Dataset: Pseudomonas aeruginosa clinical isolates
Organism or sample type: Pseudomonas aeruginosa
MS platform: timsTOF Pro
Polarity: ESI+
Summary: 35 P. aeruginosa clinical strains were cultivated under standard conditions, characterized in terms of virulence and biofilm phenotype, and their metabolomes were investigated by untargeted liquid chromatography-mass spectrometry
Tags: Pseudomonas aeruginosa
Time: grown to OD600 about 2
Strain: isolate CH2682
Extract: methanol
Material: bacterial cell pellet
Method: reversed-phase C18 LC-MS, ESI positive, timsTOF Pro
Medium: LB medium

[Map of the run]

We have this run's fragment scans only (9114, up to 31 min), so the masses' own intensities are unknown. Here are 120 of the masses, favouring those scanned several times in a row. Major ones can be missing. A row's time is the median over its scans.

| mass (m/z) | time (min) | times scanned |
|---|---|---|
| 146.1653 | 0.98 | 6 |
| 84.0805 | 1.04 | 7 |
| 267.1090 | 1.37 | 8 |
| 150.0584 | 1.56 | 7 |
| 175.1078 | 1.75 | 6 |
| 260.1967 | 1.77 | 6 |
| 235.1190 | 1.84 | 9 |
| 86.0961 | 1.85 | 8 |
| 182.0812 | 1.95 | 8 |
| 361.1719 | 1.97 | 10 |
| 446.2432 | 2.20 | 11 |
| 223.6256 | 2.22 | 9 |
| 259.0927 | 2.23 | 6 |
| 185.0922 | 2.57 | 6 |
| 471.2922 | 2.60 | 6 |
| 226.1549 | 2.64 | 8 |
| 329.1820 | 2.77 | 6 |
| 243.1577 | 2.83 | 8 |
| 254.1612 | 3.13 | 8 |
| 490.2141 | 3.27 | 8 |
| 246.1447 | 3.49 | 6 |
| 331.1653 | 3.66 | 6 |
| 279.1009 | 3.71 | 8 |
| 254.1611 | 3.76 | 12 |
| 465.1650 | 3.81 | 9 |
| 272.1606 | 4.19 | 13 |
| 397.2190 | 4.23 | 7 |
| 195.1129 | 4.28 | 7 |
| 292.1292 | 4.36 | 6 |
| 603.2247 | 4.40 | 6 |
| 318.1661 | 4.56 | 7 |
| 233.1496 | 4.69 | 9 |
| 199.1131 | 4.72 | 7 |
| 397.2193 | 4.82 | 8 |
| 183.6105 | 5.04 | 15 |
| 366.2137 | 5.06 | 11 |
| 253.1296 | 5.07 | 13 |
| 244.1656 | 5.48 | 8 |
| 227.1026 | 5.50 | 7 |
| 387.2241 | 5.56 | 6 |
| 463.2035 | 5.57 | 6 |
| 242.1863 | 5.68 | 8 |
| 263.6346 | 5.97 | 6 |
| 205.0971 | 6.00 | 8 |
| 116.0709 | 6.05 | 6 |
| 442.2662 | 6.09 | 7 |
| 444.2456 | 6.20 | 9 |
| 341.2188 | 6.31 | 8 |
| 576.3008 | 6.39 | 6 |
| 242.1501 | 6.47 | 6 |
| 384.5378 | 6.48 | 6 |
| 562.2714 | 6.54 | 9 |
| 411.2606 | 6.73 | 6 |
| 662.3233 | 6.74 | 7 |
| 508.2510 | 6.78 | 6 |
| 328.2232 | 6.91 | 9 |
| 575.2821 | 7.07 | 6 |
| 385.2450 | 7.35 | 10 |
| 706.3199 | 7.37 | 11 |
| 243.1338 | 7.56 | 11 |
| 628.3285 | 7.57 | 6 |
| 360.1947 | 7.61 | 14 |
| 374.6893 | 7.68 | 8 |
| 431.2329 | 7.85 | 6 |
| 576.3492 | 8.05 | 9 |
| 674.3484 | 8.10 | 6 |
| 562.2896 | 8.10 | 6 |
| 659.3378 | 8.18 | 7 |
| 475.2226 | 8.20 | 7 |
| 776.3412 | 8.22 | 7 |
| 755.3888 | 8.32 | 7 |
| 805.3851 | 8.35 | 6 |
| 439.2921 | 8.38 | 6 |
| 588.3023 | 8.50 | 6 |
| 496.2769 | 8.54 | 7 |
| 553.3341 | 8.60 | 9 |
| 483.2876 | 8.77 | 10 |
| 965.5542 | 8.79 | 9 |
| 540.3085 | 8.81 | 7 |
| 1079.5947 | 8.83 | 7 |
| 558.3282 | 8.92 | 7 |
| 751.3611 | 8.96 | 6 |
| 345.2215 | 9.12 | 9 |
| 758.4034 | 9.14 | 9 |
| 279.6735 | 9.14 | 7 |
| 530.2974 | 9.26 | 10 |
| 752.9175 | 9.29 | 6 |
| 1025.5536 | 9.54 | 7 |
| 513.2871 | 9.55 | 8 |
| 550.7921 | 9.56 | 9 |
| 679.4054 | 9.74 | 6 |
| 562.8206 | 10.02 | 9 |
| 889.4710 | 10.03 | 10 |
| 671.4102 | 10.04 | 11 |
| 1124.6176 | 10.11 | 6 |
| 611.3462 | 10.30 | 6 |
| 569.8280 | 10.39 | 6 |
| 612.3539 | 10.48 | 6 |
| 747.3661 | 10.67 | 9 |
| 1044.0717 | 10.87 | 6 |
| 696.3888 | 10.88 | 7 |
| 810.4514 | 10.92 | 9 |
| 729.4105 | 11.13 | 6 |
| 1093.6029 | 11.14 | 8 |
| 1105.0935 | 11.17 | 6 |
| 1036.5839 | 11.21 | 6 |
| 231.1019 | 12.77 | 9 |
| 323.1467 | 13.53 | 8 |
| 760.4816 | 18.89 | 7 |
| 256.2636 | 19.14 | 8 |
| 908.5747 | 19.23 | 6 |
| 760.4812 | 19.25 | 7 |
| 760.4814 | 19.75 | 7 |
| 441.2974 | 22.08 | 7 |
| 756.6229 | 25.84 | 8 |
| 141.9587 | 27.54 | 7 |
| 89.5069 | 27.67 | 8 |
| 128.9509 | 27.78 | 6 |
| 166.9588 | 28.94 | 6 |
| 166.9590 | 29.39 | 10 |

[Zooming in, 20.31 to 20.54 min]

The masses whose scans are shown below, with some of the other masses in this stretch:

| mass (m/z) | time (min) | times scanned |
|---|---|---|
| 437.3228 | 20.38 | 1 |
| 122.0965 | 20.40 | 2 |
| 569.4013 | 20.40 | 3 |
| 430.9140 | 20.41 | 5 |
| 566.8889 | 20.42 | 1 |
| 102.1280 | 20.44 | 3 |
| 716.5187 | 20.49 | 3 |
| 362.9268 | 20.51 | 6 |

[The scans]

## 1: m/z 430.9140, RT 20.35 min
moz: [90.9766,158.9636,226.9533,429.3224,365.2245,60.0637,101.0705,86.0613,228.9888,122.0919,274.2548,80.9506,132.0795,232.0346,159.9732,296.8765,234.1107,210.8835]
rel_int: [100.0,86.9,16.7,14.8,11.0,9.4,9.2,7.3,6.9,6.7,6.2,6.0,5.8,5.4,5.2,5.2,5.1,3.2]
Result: Reads as salt cluster ion. (p = 0.84)

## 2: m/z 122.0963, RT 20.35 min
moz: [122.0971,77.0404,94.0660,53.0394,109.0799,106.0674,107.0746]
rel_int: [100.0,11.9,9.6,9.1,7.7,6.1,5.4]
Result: Composition C8H12N+; not identified further.

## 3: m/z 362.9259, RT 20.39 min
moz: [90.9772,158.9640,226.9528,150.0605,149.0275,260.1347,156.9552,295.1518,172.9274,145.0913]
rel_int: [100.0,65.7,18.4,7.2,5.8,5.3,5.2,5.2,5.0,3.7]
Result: Reads as salt cluster ion. (p = 0.94)

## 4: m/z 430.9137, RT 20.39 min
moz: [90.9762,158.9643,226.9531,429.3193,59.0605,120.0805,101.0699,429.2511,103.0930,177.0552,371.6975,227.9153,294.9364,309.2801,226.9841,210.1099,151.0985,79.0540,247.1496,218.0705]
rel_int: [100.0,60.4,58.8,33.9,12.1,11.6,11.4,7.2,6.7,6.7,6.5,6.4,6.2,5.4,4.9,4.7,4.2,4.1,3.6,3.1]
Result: Reads as salt cluster ion. (p = 0.80)

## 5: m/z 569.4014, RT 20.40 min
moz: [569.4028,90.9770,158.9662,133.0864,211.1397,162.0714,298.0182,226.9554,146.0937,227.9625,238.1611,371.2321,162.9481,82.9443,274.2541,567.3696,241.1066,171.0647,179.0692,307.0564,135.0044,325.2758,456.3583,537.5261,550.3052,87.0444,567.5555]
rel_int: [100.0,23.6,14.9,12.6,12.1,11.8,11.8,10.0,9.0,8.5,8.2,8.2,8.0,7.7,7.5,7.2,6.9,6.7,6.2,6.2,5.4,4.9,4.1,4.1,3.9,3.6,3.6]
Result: By mass alone: 133.0864 C6H13O3+, 87.0444 C4H7O2+.

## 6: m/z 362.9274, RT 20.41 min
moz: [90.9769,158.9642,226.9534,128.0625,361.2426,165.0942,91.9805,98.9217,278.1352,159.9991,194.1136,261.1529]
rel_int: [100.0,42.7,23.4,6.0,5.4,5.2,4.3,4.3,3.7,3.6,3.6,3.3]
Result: Reads as salt cluster ion. (p = 0.80)

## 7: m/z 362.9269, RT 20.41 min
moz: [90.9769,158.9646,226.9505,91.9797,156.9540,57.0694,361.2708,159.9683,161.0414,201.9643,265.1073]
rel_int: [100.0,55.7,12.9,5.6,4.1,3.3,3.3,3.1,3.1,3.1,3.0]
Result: Reads as salt cluster ion. (p = 0.94)

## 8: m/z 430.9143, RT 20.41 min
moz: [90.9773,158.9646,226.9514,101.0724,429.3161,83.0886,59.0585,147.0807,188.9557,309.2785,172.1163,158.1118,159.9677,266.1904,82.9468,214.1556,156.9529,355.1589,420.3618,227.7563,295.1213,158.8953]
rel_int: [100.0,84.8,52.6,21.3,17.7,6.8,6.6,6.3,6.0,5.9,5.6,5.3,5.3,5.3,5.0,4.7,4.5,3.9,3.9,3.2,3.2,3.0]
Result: Reads as salt cluster ion. (p = 0.84)

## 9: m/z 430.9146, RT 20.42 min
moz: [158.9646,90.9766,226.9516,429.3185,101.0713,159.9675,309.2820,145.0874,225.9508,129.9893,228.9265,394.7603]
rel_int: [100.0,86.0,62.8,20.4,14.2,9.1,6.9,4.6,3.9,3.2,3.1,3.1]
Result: Reads as salt cluster ion. (p = 0.84)

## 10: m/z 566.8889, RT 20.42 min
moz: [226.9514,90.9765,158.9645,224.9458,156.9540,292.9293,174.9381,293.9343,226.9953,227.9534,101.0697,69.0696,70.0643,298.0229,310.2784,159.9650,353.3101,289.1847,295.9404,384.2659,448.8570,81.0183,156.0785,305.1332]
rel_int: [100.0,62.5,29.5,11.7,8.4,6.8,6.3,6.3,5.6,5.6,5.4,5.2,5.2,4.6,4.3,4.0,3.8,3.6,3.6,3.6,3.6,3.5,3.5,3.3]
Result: Reads as salt cluster ion. (p = 0.80)

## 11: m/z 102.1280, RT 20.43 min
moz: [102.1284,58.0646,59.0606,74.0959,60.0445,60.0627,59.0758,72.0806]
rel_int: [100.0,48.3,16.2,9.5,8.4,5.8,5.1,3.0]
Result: Ion C6H16N+, likely [M+H]+ of C6H15N; structure open. (p = 0.87). Likely class: Organonitrogen compounds.
Peak formulas, by exact mass:
58.0646 C3H8N+ loss of C3H8
72.0806 C4H10N+ loss of C2H6
74.0959 C4H12N+ loss of C2H4
102.1284 precursor
Possible structures for C6H15N [M+H]+ (probability):
Triethylamine, CCN(CC)CC (48%)
none of these (52%)

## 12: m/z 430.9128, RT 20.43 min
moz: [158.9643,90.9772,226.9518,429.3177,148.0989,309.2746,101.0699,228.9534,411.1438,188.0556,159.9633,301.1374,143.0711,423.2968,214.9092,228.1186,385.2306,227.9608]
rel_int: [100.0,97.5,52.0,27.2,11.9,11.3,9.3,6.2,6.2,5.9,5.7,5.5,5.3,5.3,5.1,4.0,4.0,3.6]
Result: Reads as salt cluster ion. (p = 0.80)

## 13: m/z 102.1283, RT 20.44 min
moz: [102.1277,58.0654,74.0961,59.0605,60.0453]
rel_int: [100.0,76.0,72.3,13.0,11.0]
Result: Tentatively Triethylamine, CCN(CC)CC (C6H15N, [M+H]+). (p = 0.55). Likely class: Organonitrogen compounds.
Peak formulas, by exact mass:
58.0654 C3H8N+ loss of C3H8
74.0961 C4H12N+ loss of C2H4
102.1277 precursor
Possible structures for C6H15N [M+H]+ (probability):
Triethylamine, CCN(CC)CC (55%)
hexylamine, CCCCCCN (3%)
none of these (42%)

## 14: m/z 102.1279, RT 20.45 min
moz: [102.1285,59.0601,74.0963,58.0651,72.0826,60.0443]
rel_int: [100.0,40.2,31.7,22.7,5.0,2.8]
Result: Ion C6H16N+, likely [M+H]+ of C6H15N; structure open. (p = 0.85). Likely class: Organonitrogen compounds.
Peak formulas, by exact mass:
58.0651 C3H8N+ loss of C3H8
74.0963 C4H12N+ loss of C2H4
102.1285 precursor
Possible structures for C6H15N [M+H]+ (probability):
Triethylamine, CCN(CC)CC (53%)
hexylamine, CCCCCCN (3%)
none of these (44%)

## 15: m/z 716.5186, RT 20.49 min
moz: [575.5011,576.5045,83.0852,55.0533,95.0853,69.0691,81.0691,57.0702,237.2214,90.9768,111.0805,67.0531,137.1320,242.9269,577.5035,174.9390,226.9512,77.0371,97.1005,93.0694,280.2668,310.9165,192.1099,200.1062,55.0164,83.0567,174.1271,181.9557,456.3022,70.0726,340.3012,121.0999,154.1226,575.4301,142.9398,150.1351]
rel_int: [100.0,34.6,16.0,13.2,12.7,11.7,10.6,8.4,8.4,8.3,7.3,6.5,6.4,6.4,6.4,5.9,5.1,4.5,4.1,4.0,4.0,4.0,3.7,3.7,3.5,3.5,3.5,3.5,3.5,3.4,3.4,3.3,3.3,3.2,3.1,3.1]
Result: Mass differences fit C2H8NO4P to 575.5011. By mass alone: 137.1320 C10H17+, 111.0805 C7H11O+, 95.0853 C7H11+, 83.0852 C6H11+, 57.0702 C4H9+.

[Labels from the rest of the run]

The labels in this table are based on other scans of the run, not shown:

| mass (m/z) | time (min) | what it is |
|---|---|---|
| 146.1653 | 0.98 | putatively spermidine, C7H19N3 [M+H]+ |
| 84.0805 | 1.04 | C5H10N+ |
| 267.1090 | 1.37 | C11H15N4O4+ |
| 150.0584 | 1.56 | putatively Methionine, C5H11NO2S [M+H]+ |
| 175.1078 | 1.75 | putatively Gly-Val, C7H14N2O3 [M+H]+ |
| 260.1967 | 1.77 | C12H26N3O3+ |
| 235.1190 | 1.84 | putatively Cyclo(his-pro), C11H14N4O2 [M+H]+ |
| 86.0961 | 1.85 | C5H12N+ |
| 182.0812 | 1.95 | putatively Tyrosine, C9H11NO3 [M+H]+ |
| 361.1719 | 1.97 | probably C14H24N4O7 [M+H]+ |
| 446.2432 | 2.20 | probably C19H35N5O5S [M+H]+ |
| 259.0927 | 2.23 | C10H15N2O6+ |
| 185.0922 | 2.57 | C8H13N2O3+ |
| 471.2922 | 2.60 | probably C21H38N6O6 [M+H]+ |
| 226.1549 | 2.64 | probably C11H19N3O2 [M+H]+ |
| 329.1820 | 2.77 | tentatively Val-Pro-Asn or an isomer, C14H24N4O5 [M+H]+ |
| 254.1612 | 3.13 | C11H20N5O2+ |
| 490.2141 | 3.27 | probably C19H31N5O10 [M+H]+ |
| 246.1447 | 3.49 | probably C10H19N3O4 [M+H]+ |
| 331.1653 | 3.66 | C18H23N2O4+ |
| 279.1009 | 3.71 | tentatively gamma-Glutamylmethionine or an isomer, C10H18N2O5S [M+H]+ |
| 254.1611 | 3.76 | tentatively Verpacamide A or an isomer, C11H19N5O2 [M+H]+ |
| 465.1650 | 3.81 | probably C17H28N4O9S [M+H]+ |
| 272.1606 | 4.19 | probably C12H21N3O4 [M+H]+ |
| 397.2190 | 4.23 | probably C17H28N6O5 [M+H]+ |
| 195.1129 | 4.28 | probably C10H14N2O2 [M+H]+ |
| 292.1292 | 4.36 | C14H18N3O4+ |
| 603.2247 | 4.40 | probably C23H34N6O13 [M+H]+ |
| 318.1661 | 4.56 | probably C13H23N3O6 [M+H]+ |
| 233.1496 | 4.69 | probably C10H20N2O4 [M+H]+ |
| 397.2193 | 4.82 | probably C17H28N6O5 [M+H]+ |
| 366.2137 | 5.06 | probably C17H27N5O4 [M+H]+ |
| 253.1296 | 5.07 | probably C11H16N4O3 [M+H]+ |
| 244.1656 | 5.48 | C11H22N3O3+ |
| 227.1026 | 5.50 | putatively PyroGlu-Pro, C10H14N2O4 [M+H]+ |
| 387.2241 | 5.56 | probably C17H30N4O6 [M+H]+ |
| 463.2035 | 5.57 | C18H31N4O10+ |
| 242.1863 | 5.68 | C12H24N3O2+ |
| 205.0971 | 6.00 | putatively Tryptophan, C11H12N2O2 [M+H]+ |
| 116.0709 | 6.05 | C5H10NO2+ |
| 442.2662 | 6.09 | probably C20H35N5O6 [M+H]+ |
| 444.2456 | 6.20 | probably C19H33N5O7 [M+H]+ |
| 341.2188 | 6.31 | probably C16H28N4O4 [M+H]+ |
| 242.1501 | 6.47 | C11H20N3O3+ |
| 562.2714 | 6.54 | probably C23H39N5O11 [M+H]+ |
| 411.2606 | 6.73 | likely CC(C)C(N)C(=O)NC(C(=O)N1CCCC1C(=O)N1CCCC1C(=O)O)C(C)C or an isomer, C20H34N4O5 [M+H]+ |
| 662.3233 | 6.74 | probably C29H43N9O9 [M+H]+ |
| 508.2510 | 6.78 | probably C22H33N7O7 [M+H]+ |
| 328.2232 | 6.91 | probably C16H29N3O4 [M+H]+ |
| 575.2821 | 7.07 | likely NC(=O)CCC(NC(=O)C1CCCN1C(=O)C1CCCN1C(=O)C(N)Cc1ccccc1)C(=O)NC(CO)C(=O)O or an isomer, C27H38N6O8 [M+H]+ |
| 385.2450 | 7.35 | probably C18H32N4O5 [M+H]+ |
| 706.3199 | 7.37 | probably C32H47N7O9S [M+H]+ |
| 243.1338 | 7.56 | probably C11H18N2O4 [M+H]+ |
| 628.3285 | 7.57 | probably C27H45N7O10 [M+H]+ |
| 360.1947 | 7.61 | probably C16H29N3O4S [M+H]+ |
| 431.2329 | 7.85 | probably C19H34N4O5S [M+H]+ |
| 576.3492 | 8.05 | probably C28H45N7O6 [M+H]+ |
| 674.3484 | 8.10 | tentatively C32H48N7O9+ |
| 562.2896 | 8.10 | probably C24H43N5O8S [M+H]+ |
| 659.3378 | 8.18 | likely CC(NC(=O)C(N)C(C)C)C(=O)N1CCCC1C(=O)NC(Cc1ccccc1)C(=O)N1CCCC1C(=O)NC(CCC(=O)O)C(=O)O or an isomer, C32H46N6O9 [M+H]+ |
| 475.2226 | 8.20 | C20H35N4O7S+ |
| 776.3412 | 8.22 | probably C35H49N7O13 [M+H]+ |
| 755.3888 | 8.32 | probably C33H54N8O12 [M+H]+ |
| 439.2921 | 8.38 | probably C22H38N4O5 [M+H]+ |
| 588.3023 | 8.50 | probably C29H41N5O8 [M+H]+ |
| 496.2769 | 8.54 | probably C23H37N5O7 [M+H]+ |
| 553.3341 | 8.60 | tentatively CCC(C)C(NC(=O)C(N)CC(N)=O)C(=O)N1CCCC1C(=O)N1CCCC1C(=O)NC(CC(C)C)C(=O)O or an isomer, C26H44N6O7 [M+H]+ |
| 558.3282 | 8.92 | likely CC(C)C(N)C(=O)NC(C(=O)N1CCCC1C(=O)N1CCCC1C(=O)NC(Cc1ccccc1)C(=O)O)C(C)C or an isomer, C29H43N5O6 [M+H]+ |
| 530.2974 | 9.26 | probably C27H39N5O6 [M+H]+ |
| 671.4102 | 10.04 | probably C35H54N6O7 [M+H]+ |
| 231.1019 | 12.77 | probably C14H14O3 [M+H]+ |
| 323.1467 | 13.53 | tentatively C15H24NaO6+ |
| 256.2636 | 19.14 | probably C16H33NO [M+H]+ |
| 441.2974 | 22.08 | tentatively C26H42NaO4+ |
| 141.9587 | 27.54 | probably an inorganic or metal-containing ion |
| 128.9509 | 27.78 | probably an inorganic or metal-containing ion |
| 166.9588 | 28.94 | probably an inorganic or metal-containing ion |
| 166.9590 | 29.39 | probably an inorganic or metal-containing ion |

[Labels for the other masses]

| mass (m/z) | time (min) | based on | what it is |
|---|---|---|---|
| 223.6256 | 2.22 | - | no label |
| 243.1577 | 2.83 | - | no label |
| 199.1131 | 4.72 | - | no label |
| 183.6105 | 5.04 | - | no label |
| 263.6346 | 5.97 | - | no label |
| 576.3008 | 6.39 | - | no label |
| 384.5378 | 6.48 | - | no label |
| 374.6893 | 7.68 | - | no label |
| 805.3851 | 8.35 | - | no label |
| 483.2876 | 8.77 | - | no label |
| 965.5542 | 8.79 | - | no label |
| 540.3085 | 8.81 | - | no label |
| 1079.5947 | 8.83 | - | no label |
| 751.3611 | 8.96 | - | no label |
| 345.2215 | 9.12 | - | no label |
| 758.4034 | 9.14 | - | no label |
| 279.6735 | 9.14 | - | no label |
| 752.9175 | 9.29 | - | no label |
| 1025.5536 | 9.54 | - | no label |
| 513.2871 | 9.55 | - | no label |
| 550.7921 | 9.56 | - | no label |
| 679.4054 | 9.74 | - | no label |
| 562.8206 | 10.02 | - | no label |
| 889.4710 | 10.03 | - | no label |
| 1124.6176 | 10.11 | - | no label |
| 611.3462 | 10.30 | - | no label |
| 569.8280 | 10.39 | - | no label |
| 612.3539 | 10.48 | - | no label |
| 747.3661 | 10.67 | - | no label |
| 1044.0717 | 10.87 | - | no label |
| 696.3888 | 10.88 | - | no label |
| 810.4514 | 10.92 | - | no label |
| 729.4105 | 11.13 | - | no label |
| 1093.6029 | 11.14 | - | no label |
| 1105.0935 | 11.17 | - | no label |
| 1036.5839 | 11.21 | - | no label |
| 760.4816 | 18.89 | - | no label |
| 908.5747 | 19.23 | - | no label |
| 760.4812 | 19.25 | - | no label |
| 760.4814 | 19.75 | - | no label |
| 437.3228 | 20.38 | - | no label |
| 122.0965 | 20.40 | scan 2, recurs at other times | probably C8H12N+ (perhaps background, or a peak's tail) |
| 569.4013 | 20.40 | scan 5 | no label |
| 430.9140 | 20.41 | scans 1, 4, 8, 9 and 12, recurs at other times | probably a salt cluster ion (perhaps background, or a peak's tail) |
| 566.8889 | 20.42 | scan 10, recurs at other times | probably a salt cluster ion (perhaps background, or a peak's tail) |
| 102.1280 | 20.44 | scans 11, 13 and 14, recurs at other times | tentatively Triethylamine, C6H15N [M+H]+, usually a lab contaminant (perhaps background, or a peak's tail) |
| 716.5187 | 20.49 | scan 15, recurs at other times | no label (perhaps background, or a peak's tail) |
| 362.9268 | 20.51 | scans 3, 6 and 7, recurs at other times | probably a salt cluster ion (perhaps background, or a peak's tail) |
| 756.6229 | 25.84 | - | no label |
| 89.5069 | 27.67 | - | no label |